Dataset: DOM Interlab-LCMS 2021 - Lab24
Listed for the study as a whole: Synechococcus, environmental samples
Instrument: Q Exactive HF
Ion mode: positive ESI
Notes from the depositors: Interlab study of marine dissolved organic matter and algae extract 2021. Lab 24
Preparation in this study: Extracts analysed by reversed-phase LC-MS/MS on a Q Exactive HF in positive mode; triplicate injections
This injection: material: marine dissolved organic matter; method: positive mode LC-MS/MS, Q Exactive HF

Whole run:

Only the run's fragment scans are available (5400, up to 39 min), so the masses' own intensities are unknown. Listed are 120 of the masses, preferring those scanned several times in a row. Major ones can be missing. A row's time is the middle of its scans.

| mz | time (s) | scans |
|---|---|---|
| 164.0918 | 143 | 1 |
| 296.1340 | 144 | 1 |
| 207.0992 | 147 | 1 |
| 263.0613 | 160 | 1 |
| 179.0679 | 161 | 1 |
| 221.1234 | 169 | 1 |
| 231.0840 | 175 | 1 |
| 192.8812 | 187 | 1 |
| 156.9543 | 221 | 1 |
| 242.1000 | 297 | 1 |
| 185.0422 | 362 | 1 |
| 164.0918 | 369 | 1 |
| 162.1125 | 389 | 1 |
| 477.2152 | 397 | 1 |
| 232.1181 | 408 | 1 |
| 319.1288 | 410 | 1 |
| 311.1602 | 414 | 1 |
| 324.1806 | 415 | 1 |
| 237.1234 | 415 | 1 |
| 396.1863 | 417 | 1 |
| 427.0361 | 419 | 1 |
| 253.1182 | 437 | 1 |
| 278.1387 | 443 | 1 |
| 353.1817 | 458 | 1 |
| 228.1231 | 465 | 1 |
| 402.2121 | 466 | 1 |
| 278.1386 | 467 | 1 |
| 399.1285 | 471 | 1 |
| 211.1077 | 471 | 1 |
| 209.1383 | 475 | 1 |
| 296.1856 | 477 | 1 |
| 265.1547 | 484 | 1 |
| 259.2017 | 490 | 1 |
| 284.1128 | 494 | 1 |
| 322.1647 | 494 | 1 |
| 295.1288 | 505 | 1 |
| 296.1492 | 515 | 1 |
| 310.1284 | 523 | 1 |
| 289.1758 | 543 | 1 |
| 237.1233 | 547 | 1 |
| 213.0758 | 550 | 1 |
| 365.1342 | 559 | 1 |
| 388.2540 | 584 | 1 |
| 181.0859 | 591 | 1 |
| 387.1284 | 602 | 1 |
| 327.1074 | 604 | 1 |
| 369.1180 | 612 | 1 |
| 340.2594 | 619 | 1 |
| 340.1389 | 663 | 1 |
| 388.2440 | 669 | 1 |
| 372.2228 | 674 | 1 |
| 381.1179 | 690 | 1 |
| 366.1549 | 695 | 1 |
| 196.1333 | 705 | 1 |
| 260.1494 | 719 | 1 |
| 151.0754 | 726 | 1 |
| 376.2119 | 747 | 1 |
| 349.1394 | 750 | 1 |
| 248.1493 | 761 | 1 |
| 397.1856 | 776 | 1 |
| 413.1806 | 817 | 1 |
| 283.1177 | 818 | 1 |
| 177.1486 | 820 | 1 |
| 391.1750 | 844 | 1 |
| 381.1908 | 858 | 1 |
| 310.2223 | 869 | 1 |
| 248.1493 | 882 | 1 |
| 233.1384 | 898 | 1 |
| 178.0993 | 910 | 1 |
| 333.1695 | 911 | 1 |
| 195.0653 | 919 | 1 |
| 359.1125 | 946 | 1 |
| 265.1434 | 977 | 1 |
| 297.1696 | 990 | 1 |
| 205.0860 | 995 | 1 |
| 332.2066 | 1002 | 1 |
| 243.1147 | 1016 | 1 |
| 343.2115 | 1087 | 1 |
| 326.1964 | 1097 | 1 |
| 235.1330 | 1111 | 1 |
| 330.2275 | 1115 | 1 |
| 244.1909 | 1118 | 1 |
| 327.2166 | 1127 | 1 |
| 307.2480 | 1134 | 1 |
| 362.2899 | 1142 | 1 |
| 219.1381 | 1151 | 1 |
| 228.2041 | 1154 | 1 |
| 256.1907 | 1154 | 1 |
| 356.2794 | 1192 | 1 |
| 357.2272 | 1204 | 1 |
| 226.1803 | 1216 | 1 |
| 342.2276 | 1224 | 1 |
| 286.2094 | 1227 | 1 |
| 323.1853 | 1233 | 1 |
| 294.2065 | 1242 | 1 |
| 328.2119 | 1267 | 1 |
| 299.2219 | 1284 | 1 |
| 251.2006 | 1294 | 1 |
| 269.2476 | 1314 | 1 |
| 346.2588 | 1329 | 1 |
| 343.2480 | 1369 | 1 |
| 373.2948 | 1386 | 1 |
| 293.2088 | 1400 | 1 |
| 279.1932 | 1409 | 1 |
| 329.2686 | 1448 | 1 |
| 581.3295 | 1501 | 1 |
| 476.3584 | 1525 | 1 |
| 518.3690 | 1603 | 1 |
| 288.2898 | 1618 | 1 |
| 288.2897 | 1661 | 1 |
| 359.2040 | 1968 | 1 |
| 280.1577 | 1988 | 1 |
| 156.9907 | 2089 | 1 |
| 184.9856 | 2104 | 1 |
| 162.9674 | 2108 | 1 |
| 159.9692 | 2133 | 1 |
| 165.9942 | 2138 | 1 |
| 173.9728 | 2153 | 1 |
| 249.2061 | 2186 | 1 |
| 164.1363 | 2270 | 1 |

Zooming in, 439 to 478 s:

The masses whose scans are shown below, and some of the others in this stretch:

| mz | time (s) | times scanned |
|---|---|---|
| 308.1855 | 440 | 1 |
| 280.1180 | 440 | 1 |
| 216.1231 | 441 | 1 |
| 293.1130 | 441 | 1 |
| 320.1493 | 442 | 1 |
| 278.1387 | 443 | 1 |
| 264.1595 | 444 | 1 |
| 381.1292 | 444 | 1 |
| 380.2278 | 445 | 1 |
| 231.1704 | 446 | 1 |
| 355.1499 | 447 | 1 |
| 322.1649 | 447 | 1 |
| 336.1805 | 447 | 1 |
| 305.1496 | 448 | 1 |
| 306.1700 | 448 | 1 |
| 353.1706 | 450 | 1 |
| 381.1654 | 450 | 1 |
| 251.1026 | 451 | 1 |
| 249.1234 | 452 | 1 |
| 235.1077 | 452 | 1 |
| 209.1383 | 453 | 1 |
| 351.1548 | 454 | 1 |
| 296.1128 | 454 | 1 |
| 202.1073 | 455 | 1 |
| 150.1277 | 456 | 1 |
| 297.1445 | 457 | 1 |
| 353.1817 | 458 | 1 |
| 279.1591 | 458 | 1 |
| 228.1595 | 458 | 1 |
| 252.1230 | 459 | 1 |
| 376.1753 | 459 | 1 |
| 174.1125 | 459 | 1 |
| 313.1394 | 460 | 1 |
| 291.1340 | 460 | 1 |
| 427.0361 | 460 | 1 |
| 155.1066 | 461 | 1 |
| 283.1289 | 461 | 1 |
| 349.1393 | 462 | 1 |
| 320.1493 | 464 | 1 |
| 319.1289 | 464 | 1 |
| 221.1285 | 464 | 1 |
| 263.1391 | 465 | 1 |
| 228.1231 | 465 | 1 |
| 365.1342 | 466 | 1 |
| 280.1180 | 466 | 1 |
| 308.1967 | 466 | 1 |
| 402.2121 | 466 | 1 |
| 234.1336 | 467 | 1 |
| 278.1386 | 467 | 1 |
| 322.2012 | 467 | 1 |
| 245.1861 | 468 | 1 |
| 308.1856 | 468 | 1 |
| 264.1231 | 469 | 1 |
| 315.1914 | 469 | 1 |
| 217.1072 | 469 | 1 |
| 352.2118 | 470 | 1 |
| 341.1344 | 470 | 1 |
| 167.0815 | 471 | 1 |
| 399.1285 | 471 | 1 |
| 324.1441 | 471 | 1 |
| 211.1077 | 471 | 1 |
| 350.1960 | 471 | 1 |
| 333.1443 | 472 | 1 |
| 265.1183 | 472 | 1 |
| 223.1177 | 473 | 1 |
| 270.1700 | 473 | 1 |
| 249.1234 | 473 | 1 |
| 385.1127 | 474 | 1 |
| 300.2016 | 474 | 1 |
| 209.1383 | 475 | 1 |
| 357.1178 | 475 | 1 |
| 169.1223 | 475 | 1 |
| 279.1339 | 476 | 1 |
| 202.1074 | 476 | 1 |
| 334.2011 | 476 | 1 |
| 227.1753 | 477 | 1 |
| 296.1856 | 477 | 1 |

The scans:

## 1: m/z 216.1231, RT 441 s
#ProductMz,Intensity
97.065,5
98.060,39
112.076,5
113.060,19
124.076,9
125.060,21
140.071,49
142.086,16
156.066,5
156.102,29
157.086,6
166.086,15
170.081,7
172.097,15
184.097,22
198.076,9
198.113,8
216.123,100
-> Ion formula C10H18NO4+; adduct and structure open.
Peak formulas, by exact mass:
  97.065 = C6H9O+ (C4H9NO3 lost)
  98.060 = C5H8NO+ (C5H10O3 lost)
  112.076 = C6H10NO+ (C4H8O3 lost)
  113.060 = C6H9O2+ (C4H9NO2 lost)
  124.076 = C7H10NO+ (C3H8O3 lost)
  125.060 = C7H9O2+ (C3H9NO2 lost)
  140.071 = C7H10NO2+ (C3H8O2 lost)
  142.086 = C7H12NO2+ (C3H6O2 lost)
  156.066 = C7H10NO3+ (C3H8O lost)
  156.102 = C8H14NO2+ (C2H4O2 lost)
  157.086 = C8H13O3+ (C2H5NO lost)
  166.086 = C9H12NO2+
  170.081 = C8H12NO3+ (C2H6O lost)
  172.097 = C8H14NO3+ (C2H4O lost)
  184.097 = C9H14NO3+ (CH4O lost)
  198.113 = C10H16NO3+ (H2O lost)
  216.123 = precursor

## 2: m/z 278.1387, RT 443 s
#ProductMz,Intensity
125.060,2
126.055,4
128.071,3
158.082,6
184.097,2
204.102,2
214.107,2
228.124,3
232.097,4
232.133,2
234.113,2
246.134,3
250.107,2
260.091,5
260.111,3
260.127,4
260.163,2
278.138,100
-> Ion formula C15H20NO4+; adduct and structure open.
Peak formulas, by exact mass:
  125.060 = C7H9O2+ (C8H11NO2 lost)
  126.055 = C6H8NO2+ (C9H12O2 lost)
  128.071 = C6H10NO2+ (C9H10O2 lost)
  158.082 = C7H12NO3+ (C8H8O lost)
  184.097 = C9H14NO3+ (C6H6O lost)
  204.102 = C12H14NO2+ (C3H6O2 lost)
  214.107 = C10H16NO4+ (C5H4 lost)
  228.124 = C11H18NO4+ (C4H2 lost)
  232.097 = C13H14NO3+ (C2H6O lost)
  232.133 = C14H18NO2+ (CH2O2 lost)
  234.113 = C13H16NO3+ (C2H4O lost)
  250.107 = C13H16NO4+ (C2H4 lost)
  260.127 = C15H18NO3+ (H2O lost)
  278.138 = precursor

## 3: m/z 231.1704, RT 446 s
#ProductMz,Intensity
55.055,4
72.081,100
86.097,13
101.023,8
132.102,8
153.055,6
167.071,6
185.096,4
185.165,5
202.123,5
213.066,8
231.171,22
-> Ion C11H23N2O3+, likely [M+H]+ of C11H22N2O3; structure open. Class: Carboxylic acids and derivatives.
Chance of each structure for C11H22N2O3 [M+H]+:
  Valylleucine, CC(C)CC(NC(=O)C(N)C(C)C)C(=O)O, p=0.08
  ValylIsoleucine, CCC(C)C(NC(=O)C(N)C(C)C)C(=O)O, p=0.05
  none of these, p=0.87
Peak formulas, by exact mass:
  55.055 = C4H7+ (C7H16N2O3 lost)
  72.081 = C4H10N+ (C7H13NO3 lost)
  86.097 = C5H12N+ (C6H11NO3 lost)
  101.023 = C4H5O3+ (C7H18N2 lost)
  132.102 = C6H14NO2+ (C5H9NO lost)
  185.165 = C10H21N2O+ (CH2O2 lost)
  231.171 = precursor

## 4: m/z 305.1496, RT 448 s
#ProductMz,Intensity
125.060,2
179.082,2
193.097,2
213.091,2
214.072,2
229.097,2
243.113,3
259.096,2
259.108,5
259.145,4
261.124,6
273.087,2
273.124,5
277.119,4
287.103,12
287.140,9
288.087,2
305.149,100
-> Ion C16H21N2O4+, likely [M+H]+ of C16H20N2O4; structure open.
Peak formulas, by exact mass:
  125.060 = C7H9O2+ (C9H12N2O2 lost)
  179.082 = C9H11N2O2+ (C7H10O2 lost)
  193.097 = C10H13N2O2+ (C6H8O2 lost)
  213.091 = C14H13O2+ (C2H8N2O2 lost)
  229.097 = C13H13N2O2+ (C3H8O2 lost)
  243.113 = C14H15N2O2+ (C2H6O2 lost)
  259.108 = C14H15N2O3+ (C2H6O lost)
  259.145 = C15H19N2O2+ (CH2O2 lost)
  261.124 = C14H17N2O3+ (C2H4O lost)
  273.124 = C15H17N2O3+ (CH4O lost)
  277.119 = C14H17N2O4+ (C2H4 lost)
  287.140 = C16H19N2O3+ (H2O lost)
  305.149 = precursor

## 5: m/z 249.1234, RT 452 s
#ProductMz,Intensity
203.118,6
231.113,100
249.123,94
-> Ion C13H17N2O3+, likely [M+H]+ of C13H16N2O3; structure open.
Chance of each structure for C13H16N2O3 [M+H]+:
  CC1=C(N2CC2)C(=O)C(CCO)=C(N2CC2)C1=O, p=0.07
  Cc1c(CO)c2c(n1C)C(=O)C=C(N(C)C)C2=O, p=0.07
  none of these, p=0.86
Peak formulas, by exact mass:
  203.118 = C12H15N2O+ (CH2O2 lost)
  231.113 = C13H15N2O2+ (H2O lost)
  249.123 = precursor

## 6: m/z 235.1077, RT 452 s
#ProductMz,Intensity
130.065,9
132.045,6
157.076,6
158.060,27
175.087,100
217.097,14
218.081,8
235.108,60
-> Ion C12H15N2O3+, likely [M+H]+ of C12H14N2O3; structure open.
Chance of each structure for C12H14N2O3 [M+H]+:
  COC(=O)C(N)CC1C(=O)Nc2ccccc21 (in silico), p=0.15
  COC(=O)CC1c2ccccc2NC(=O)C1N, p=0.05
  COC(=O)C1CC2c3ccccc3NOC2N1, p=0.05
  COC(=O)C1CC2(O)c3ccccc3NC2N1, p=0.05
  none of these, p=0.70
Peak formulas, by exact mass:
  130.065 = C9H8N+ (C3H7NO3 lost)
  132.045 = C8H6NO+ (C4H9NO2 lost)
  157.076 = C10H9N2+ (C2H6O3 lost)
  158.060 = C10H8NO+ (C2H7NO2 lost)
  175.087 = C10H11N2O+ (C2H4O2 lost)
  217.097 = C12H13N2O2+ (H2O lost)
  218.081 = C12H12NO3+ (NH3 lost)
  235.108 = precursor

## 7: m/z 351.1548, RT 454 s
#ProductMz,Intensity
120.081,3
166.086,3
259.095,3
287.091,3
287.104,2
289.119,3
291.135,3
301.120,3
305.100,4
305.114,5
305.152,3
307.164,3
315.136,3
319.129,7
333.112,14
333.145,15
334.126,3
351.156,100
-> Ion formula C17H23N2O6+; adduct and structure open.
Peak formulas, by exact mass:
  120.081 = C8H10N+
  166.086 = C9H12NO2+ (C8H11NO4 lost)
  287.091 = C16H15O5+
  287.104 = C15H15N2O4+
  289.119 = C15H17N2O4+ (C2H6O2 lost)
  291.135 = C15H19N2O4+ (C2H4O2 lost)
  301.120 = C16H17N2O4+
  305.114 = C15H17N2O5+ (C2H6O lost)
  319.129 = C16H19N2O5+ (CH4O lost)
  333.145 = C17H21N2O5+ (H2O lost)
  351.156 = precursor

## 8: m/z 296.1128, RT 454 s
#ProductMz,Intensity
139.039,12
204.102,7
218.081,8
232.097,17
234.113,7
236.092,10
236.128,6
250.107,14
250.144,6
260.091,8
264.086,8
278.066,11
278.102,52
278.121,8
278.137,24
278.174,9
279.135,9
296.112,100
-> Ion formula C14H18NO6+; adduct and structure open.
Peak formulas, by exact mass:
  139.039 = C7H7O3+ (C7H11NO3 lost)
  204.102 = C12H14NO2+ (C2H4O4 lost)
  218.081 = C12H12NO3+ (C2H6O3 lost)
  232.097 = C13H14NO3+ (CH2O2 + H2O lost)
  234.113 = C13H16NO3+ (CH2O3 lost)
  236.092 = C12H14NO4+ (C2H4O2 lost)
  250.107 = C13H16NO4+ (CH2O2 lost)
  264.086 = C13H14NO5+ (CH4O lost)
  278.102 = C14H16NO5+ (H2O lost)
  296.112 = precursor

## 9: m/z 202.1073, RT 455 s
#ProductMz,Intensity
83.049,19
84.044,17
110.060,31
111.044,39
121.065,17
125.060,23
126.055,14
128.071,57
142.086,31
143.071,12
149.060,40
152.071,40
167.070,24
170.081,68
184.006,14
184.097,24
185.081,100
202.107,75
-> Ion formula C9H16NO4+; adduct and structure open.
Peak formulas, by exact mass:
  83.049 = C5H7O+ (C4H9NO3 lost)
  84.044 = C4H6NO+ (C5H10O3 lost)
  110.060 = C6H8NO+ (C3H8O3 lost)
  111.044 = C6H7O2+ (C3H9NO2 lost)
  121.065 = C8H9O+
  125.060 = C7H9O2+ (C2H7NO2 lost)
  126.055 = C6H8NO2+ (C3H8O2 lost)
  128.071 = C6H10NO2+ (C3H6O2 lost)
  142.086 = C7H12NO2+ (C2H4O2 lost)
  143.071 = C7H11O3+ (C2H5NO lost)
  149.060 = C9H9O2+ (2 H2O + NH3 lost)
  152.071 = C8H10NO2+
  167.070 = C9H11O3+ (H2O + NH3 lost)
  170.081 = C8H12NO3+ (CH4O lost)
  184.097 = C9H14NO3+ (H2O lost)
  185.081 = C9H13O4+ (NH3 lost)
  202.107 = precursor

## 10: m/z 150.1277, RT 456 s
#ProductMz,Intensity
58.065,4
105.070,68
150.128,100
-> Ion formula C10H16N+; adduct and structure open. Class: Benzene and substituted derivatives.
Peak formulas, by exact mass:
  58.065 = C3H8N+ (C7H8 lost)
  105.070 = C8H9+ (C2H7N lost)
  150.128 = precursor

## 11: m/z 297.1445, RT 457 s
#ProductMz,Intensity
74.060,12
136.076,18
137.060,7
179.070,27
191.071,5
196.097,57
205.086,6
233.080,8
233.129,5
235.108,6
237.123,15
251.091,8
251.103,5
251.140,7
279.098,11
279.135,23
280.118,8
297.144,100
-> Ion C14H21N2O5+, likely [M+H]+ of C14H20N2O5; structure open.
Peak formulas, by exact mass:
  74.060 = C3H8NO+
  136.076 = C8H10NO+ (C6H11NO4 lost)
  137.060 = C8H9O2+ (C6H12N2O3 lost)
  179.070 = C10H11O3+ (C4H10N2O2 lost)
  191.071 = C11H11O3+ (C3H10N2O2 lost)
  196.097 = C10H14NO3+ (C4H7NO2 lost)
  205.086 = C12H13O3+ (C2H8N2O2 lost)
  233.080 = C13H13O4+
  233.129 = C13H17N2O2+ (CH2O2 + H2O lost)
  235.108 = C12H15N2O3+ (C2H6O2 lost)
  237.123 = C12H17N2O3+ (C2H4O2 lost)
  251.091 = C13H15O5+ (CH6N2 lost)
  251.103 = C12H15N2O4+ (C2H6O lost)
  251.140 = C13H19N2O3+ (CH2O2 lost)
  279.135 = C14H19N2O4+ (H2O lost)
  280.118 = C14H18NO5+ (NH3 lost)
  297.144 = precursor

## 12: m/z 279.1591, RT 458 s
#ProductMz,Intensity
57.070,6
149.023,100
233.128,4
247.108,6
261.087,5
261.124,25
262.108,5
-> Ion C16H23O4+, likely [M+H]+ of C16H22O4; structure open. Class: Benzene and substituted derivatives.
Chance of each structure for C16H22O4 [M+H]+:
  Dibutyl phthalate, CCCCOC(=O)c1ccccc1C(=O)OCCCC, p=0.32
  Octyl hydrogen phthalate, CCCCCCCCOC(=O)c1ccccc1C(=O)O, p=0.06
  Diisobutyl phthalate, CC(C)COC(=O)c1ccccc1C(=O)OCC(C)C, p=0.06
  Butyl isobutyl phthalate, CCCCOC(=O)c1ccccc1C(=O)OCC(C)C, p=0.04
  none of these, p=0.52
Peak formulas, by exact mass:
  57.070 = C4H9+
  149.023 = C8H5O3+ (C8H18O lost)

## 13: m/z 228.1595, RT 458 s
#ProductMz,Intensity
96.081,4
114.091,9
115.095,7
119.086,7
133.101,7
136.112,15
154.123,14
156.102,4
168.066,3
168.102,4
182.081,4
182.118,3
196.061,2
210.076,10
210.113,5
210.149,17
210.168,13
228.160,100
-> Ion C12H22NO3+, likely [M+H]+ of C12H21NO3; structure open.
Peak formulas, by exact mass:
  96.081 = C6H10N+ (C6H12O3 lost)
  114.091 = C6H12NO+ (C6H10O2 lost)
  119.086 = C9H11+
  133.101 = C10H13+
  136.112 = C9H14N+ (C3H8O3 lost)
  154.123 = C9H16NO+ (C3H6O2 lost)
  156.102 = C8H14NO2+ (C4H8O lost)
  168.102 = C9H14NO2+ (C3H8O lost)
  182.118 = C10H16NO2+ (C2H6O lost)
  210.149 = C12H20NO2+ (H2O lost)
  228.160 = precursor

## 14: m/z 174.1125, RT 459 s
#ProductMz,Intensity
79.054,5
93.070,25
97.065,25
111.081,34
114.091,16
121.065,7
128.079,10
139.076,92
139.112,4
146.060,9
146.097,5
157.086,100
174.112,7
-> Ion formula C8H16NO3+; adduct and structure open.
Peak formulas, by exact mass:
  79.054 = C6H7+
  93.070 = C7H9+
  97.065 = C6H9O+ (C2H7NO2 lost)
  111.081 = C7H11O+ (CH5NO2 lost)
  121.065 = C8H9O+ (2 H2O + NH3 lost)
  139.076 = C8H11O2+ (H2O + NH3 lost)
  157.086 = C8H13O3+ (NH3 lost)
  174.112 = precursor

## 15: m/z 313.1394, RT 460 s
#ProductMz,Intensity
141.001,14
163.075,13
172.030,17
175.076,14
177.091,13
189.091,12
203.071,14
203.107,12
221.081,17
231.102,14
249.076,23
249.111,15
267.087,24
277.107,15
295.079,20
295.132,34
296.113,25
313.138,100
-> Ion formula probably C14H21N2O6+. The call may need more than this one scan.
Peak formulas, by exact mass:
  163.075 = C10H11O2+ (C4H10N2O4 lost)
  175.076 = C11H11O2+ (C3H10N2O4 lost)
  177.091 = C11H13O2+ (C3H8N2O4 lost)
  189.091 = C12H13O2+ (C2H8N2O4 lost)
  203.071 = C12H11O3+
  203.107 = C13H15O2+ (CH6N2O4 lost)
  221.081 = C12H13O4+ (C2H8N2O2 lost)
  249.076 = C13H13O5+
  267.087 = C13H15O6+ (CH6N2 lost)
  296.113 = C14H18NO6+ (NH3 lost)
  313.138 = precursor

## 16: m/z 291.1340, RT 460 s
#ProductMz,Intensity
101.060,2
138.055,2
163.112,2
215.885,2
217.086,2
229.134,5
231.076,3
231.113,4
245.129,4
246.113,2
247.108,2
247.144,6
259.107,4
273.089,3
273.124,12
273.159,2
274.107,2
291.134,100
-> Ion formula C15H19N2O4+; adduct and structure open.
Peak formulas, by exact mass:
  101.060 = C5H9O2+ (C10H10N2O2 lost)
  138.055 = C7H8NO2+ (C8H11NO2 lost)
  163.112 = C11H15O+ (C4H4N2O3 lost)
  217.086 = C13H13O3+ (C2H6N2O lost)
  229.134 = C14H17N2O+ (CH2O3 lost)
  231.076 = C12H11N2O3+ (C3H8O lost)
  231.113 = C13H15N2O2+ (C2H4O2 lost)
  245.129 = C14H17N2O2+ (CH2O2 lost)
  246.113 = C14H16NO3+ (CH3NO lost)
  247.108 = C13H15N2O3+ (C2H4O lost)
  247.144 = C14H19N2O2+ (CO2 lost)
  259.107 = C14H15N2O3+ (CH4O lost)
  273.124 = C15H17N2O3+ (H2O lost)
  274.107 = C15H16NO4+ (NH3 lost)
  291.134 = precursor

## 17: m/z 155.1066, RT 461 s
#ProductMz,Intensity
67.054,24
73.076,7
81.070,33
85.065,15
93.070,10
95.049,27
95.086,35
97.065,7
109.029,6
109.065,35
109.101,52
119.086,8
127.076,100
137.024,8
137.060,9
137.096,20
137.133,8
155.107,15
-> Ion C9H15O2+, likely [M+H]+ of C9H14O2; structure open.
Peak formulas, by exact mass:
  67.054 = C5H7+ (C4H8O2 lost)
  81.070 = C6H9+ (C3H6O2 lost)
  85.065 = C5H9O+ (C4H6O lost)
  93.070 = C7H9+ (C2H6O2 lost)
  95.049 = C6H7O+ (C3H8O lost)
  95.086 = C7H11+ (C2H4O2 lost)
  97.065 = C6H9O+ (C3H6O lost)
  109.065 = C7H9O+ (C2H6O lost)
  109.101 = C8H13+ (CH2O2 lost)
  119.086 = C9H11+ (2 H2O lost)
  127.076 = C7H11O2+ (C2H4 lost)
  137.096 = C9H13O+ (H2O lost)
  155.107 = precursor

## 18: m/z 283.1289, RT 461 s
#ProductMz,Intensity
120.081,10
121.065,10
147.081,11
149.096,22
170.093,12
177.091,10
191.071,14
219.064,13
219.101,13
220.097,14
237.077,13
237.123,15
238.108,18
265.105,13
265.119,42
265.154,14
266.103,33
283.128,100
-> Ion C13H19N2O5+, likely [M+H]+ of C13H18N2O5; structure open.
Peak formulas, by exact mass:
  120.081 = C8H10N+ (C5H9NO5 lost)
  121.065 = C8H9O+ (C5H10N2O4 lost)
  147.081 = C10H11O+ (C3H8N2O4 lost)
  149.096 = C10H13O+ (C3H6N2O4 lost)
  177.091 = C11H13O2+ (C2H6N2O3 lost)
  191.071 = C11H11O3+ (C2H8N2O2 lost)
  219.064 = C12H11O4+
  220.097 = C12H14NO3+ (CH5NO2 lost)
  237.077 = C12H13O5+ (CH6N2 lost)
  237.123 = C12H17N2O3+ (CH2O2 lost)
  238.108 = C12H16NO4+ (CH3NO lost)
  265.119 = C13H17N2O4+ (H2O lost)
  266.103 = C13H16NO5+ (NH3 lost)
  283.128 = precursor

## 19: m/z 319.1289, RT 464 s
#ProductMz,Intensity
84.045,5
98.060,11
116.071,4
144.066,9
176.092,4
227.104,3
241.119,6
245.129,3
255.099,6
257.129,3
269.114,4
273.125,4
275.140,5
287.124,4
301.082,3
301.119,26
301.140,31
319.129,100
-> Ion formula probably C16H19N2O5+.
Peak formulas, by exact mass:
  84.045 = C4H6NO+
  98.060 = C5H8NO+
  116.071 = C5H10NO2+
  144.066 = C6H10NO3+ (C10H9NO2 lost)
  176.092 = C7H14NO4+ (C9H5NO lost)
  245.129 = C14H17N2O2+ (C2H2O3 lost)
  257.129 = C15H17N2O2+ (CH2O3 lost)
  269.114 = C12H17N2O5+ (C4H2 lost)
  275.140 = C15H19N2O3+ (CO2 lost)
  301.119 = C16H17N2O4+ (H2O lost)
  319.129 = precursor

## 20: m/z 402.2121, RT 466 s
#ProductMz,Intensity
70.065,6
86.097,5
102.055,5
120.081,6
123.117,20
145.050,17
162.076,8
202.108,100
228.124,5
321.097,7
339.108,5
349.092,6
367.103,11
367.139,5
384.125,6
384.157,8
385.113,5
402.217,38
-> Fragments with one fitting formula: 162.076 C6H12NO4+, 145.050 C6H9O4+, 123.117 C9H15+, 120.081 C8H10N+, 86.097 C5H12N+, 70.065 C4H8N+. Formula candidates: C19H32NO8+ 0.35.

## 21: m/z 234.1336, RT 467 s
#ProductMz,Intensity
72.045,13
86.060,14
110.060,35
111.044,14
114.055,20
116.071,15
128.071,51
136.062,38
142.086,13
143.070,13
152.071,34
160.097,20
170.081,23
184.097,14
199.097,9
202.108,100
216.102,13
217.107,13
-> Ion C10H20NO5+, likely [M+H]+ of C10H19NO5; structure open. Class: Organooxygen compounds.
Peak formulas, by exact mass:
  72.045 = C3H6NO+ (C7H14O4 lost)
  86.060 = C4H8NO+ (C6H12O4 lost)
  110.060 = C6H8NO+
  111.044 = C6H7O2+
  114.055 = C5H8NO2+ (C5H12O3 lost)
  116.071 = C5H10NO2+ (C5H10O3 lost)
  128.071 = C6H10NO2+ (C4H10O3 lost)
  142.086 = C7H12NO2+ (C3H8O3 lost)
  143.070 = C7H11O3+ (C3H9NO2 lost)
  152.071 = C8H10NO2+
  160.097 = C7H14NO3+ (C3H6O2 lost)
  170.081 = C8H12NO3+
  184.097 = C9H14NO3+
  199.097 = C10H15O4+ (H2O + NH3 lost)
  202.108 = C9H16NO4+ (CH4O lost)
  217.107 = C10H17O5+ (NH3 lost)

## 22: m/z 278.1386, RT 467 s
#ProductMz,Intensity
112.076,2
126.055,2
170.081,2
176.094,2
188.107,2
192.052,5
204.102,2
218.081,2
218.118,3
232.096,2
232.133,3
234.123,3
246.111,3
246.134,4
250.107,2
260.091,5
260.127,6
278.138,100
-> Ion C15H20NO4+, likely [M+H]+ of C15H19NO4; structure open.
Peak formulas, by exact mass:
  112.076 = C6H10NO+ (C9H10O3 lost)
  126.055 = C6H8NO2+ (C9H12O2 lost)
  170.081 = C8H12NO3+ (C7H8O lost)
  188.107 = C12H14NO+ (C3H6O3 lost)
  204.102 = C12H14NO2+ (C3H6O2 lost)
  218.081 = C12H12NO3+ (C3H8O lost)
  218.118 = C13H16NO2+ (C2H4O2 lost)
  232.096 = C13H14NO3+ (C2H6O lost)
  232.133 = C14H18NO2+ (CH2O2 lost)
  250.107 = C13H16NO4+ (C2H4 lost)
  278.138 = precursor

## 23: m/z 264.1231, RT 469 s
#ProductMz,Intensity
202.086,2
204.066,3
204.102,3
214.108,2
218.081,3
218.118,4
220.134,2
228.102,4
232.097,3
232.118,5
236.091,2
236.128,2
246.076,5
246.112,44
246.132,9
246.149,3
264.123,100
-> Ion formula C14H18NO4+; adduct and structure open.
Peak formulas, by exact mass:
  202.086 = C12H12NO2+ (C2H6O2 lost)
  204.066 = C11H10NO3+ (C3H8O lost)
  204.102 = C12H14NO2+ (C2H4O2 lost)
  214.108 = C10H16NO4+ (C4H2 lost)
  218.081 = C12H12NO3+ (C2H6O lost)
  218.118 = C13H16NO2+ (CH2O2 lost)
  220.134 = C13H18NO2+ (CO2 lost)
  228.102 = C14H14NO2+ (2 H2O lost)
  232.097 = C13H14NO3+ (CH4O lost)
  236.091 = C12H14NO4+ (C2H4 lost)
  236.128 = C13H18NO3+ (CO lost)
  246.112 = C14H16NO3+ (H2O lost)
  264.123 = precursor

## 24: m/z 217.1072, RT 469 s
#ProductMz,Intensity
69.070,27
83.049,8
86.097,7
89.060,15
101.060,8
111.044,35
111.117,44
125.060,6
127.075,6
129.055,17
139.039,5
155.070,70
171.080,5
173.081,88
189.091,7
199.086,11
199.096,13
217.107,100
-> Ion formula probably C10H17O5+.
Peak formulas, by exact mass:
  69.070 = C5H9+ (C5H8O5 lost)
  83.049 = C5H7O+ (C5H10O4 lost)
  89.060 = C4H9O2+ (C6H8O3 lost)
  101.060 = C5H9O2+ (C5H8O3 lost)
  111.044 = C6H7O2+ (C4H10O3 lost)
  111.117 = C8H15+ (C2H2O5 lost)
  125.060 = C7H9O2+ (C3H8O3 lost)
  127.075 = C7H11O2+ (C3H6O3 lost)
  129.055 = C6H9O3+ (C4H8O2 lost)
  139.039 = C7H7O3+
  155.070 = C8H11O3+ (C2H6O2 lost)
  173.081 = C8H13O4+ (C2H4O lost)
  199.096 = C10H15O4+ (H2O lost)
  217.107 = precursor

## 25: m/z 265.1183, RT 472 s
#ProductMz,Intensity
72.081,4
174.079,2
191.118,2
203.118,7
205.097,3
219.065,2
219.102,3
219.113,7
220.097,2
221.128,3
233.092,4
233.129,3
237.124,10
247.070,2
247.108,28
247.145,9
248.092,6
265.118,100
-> Ion C13H17N2O4+, likely [M+H]+ of C13H16N2O4; structure open.
Peak formulas, by exact mass:
  72.081 = C4H10N+ (C9H7NO4 lost)
  191.118 = C11H15N2O+ (C2H2O3 lost)
  203.118 = C12H15N2O+ (CH2O3 lost)
  205.097 = C11H13N2O2+ (C2H4O2 lost)
  219.065 = C12H11O4+ (CH6N2 lost)
  219.113 = C12H15N2O2+ (CH2O2 lost)
  220.097 = C12H14NO3+ (CH3NO lost)
  221.128 = C12H17N2O2+ (CO2 lost)
  233.092 = C12H13N2O3+ (CH4O lost)
  237.124 = C12H17N2O3+ (CO lost)
  247.108 = C13H15N2O3+ (H2O lost)
  248.092 = C13H14NO4+ (NH3 lost)
  265.118 = precursor

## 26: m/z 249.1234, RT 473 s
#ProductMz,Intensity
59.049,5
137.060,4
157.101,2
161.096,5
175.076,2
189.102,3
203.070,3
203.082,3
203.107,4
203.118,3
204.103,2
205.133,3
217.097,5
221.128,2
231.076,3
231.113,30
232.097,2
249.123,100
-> Ion formula C13H17N2O3+; adduct and structure open.
Peak formulas, by exact mass:
  59.049 = C3H7O+ (C10H10N2O2 lost)
  137.060 = C8H9O2+ (C5H8N2O lost)
  157.101 = C12H13+ (CH4N2O3 lost)
  161.096 = C11H13O+ (C2H4N2O2 lost)
  175.076 = C11H11O2+ (C2H6N2O lost)
  189.102 = C11H13N2O+ (C2H4O2 lost)
  203.070 = C12H11O3+ (CH6N2 lost)
  203.082 = C11H11N2O2+ (C2H6O lost)
  203.118 = C12H15N2O+ (CH2O2 lost)
  204.103 = C12H14NO2+ (CH3NO lost)
  205.133 = C12H17N2O+ (CO2 lost)
  217.097 = C12H13N2O2+ (CH4O lost)
  221.128 = C12H17N2O2+ (CO lost)
  231.113 = C13H15N2O2+ (H2O lost)
  232.097 = C13H14NO3+ (NH3 lost)
  249.123 = precursor

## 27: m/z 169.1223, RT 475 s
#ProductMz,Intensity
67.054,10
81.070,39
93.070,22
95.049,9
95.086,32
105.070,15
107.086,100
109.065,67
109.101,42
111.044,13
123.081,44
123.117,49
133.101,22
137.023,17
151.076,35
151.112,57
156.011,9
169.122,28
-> Ion formula C10H17O2+; adduct and structure open.
Peak formulas, by exact mass:
  67.054 = C5H7+ (C5H10O2 lost)
  81.070 = C6H9+ (C4H8O2 lost)
  93.070 = C7H9+ (C3H8O2 lost)
  95.049 = C6H7O+ (C4H10O lost)
  95.086 = C7H11+ (C3H6O2 lost)
  105.070 = C8H9+
  107.086 = C8H11+ (C2H6O2 lost)
  109.065 = C7H9O+ (C3H8O lost)
  109.101 = C8H13+ (C2H4O2 lost)
  111.044 = C6H7O2+ (C4H10 lost)
  123.081 = C8H11O+ (C2H6O lost)
  123.117 = C9H15+ (CH2O2 lost)
  133.101 = C10H13+ (2 H2O lost)
  151.112 = C10H15O+ (H2O lost)
  169.122 = precursor

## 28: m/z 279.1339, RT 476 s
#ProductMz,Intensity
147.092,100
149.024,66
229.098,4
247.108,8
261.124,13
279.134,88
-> Ion formula probably C14H19N2O4+. This ion alone may not settle the call.
Peak formulas, by exact mass:
  147.092 = C9H11N2+ (C5H8O4 lost)
  149.024 = C8H5O3+ (C6H14N2O lost)
  229.098 = C13H13N2O2+
  247.108 = C13H15N2O3+ (CH4O lost)
  261.124 = C14H17N2O3+ (H2O lost)
  279.134 = precursor

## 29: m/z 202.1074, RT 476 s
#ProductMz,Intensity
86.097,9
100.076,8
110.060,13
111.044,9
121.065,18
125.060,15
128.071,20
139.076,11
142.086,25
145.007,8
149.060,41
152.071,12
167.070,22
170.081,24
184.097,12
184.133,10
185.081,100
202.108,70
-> Ion formula C9H16NO4+; adduct and structure open.
Peak formulas, by exact mass:
  86.097 = C5H12N+ (C4H4O4 lost)
  100.076 = C5H10NO+ (C4H6O3 lost)
  110.060 = C6H8NO+ (C3H8O3 lost)
  111.044 = C6H7O2+ (C3H9NO2 lost)
  121.065 = C8H9O+
  125.060 = C7H9O2+ (C2H7NO2 lost)
  128.071 = C6H10NO2+ (C3H6O2 lost)
  139.076 = C8H11O2+ (CH5NO2 lost)
  142.086 = C7H12NO2+ (C2H4O2 lost)
  149.060 = C9H9O2+ (2 H2O + NH3 lost)
  152.071 = C8H10NO2+
  167.070 = C9H11O3+ (H2O + NH3 lost)
  170.081 = C8H12NO3+ (CH4O lost)
  184.097 = C9H14NO3+ (H2O lost)
  185.081 = C9H13O4+ (NH3 lost)
  202.108 = precursor

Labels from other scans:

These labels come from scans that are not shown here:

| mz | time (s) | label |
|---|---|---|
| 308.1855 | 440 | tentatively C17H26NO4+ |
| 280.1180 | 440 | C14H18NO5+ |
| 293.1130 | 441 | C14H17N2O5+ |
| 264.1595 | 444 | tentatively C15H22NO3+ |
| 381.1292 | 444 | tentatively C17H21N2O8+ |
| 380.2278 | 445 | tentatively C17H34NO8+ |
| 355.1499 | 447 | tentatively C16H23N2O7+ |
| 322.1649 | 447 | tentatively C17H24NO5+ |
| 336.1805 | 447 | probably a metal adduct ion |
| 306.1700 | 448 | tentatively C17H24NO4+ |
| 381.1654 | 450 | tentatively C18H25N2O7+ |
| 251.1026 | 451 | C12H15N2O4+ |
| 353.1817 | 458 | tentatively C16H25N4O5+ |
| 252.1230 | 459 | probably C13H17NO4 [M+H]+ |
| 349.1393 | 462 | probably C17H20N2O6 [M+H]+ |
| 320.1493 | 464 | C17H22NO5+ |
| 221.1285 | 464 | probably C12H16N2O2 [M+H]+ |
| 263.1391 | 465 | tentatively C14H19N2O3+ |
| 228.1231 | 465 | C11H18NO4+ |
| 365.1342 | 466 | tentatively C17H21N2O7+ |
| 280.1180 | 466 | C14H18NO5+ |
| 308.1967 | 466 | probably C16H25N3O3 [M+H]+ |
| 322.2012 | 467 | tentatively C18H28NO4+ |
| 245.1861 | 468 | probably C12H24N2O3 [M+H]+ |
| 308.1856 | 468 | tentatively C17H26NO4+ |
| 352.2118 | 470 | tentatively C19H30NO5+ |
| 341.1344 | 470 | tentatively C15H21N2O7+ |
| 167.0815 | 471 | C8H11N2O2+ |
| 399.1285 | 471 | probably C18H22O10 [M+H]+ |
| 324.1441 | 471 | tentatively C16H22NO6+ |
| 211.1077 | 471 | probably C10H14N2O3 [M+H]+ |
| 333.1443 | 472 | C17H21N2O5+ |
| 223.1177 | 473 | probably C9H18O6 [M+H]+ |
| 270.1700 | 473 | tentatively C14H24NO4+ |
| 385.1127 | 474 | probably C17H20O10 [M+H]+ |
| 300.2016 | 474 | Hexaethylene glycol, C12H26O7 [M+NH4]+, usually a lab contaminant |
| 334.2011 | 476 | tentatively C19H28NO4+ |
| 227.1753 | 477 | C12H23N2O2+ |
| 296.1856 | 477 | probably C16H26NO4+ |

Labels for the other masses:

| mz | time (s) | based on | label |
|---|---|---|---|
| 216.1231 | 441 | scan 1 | C10H18NO4+ |
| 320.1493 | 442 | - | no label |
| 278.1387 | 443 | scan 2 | C15H20NO4+ |
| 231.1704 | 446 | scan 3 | probably C11H22N2O3 [M+H]+ |
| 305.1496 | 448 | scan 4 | probably C16H20N2O4 [M+H]+ |
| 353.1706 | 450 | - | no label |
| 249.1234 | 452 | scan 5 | probably C13H16N2O3 [M+H]+ |
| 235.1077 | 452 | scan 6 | probably C12H14N2O3 [M+H]+ |
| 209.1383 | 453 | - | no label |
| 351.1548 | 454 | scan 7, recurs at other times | C17H23N2O6+ (perhaps background, or a peak's tail) |
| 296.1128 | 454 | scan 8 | C14H18NO6+ |
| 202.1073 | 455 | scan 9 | C9H16NO4+ |
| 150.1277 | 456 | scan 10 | C10H16N+ |
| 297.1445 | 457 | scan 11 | probably C14H20N2O5 [M+H]+ |
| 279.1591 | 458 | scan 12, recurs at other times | probably C16H22O4 [M+H]+ (perhaps background, or a peak's tail) |
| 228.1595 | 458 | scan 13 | probably C12H21NO3 [M+H]+ |
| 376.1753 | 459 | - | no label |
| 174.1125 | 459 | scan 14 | C8H16NO3+ |
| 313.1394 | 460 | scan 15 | tentatively C14H21N2O6+ |
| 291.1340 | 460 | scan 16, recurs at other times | C15H19N2O4+ (perhaps background, or a peak's tail) |
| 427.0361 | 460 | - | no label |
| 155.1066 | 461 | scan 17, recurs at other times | probably C9H14O2 [M+H]+ (perhaps background, or a peak's tail) |
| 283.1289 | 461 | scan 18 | probably C13H18N2O5 [M+H]+ |
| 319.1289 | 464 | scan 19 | tentatively C16H19N2O5+ |
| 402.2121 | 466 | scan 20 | no label |
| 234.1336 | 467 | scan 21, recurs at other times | probably C10H19NO5 [M+H]+ (perhaps background, or a peak's tail) |
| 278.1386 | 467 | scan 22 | probably C15H19NO4 [M+H]+ |
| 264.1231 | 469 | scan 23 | C14H18NO4+ |
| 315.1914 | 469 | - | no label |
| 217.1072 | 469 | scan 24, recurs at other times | tentatively C10H17O5+ (perhaps background, or a peak's tail) |
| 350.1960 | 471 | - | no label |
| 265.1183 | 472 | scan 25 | probably C13H16N2O4 [M+H]+ |
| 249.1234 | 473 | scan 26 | C13H17N2O3+ |
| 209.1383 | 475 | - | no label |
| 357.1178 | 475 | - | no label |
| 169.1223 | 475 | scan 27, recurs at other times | C10H17O2+ (perhaps background, or a peak's tail) |
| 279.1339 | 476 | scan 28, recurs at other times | tentatively C14H19N2O4+ (perhaps background, or a peak's tail) |
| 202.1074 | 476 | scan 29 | C9H16NO4+ |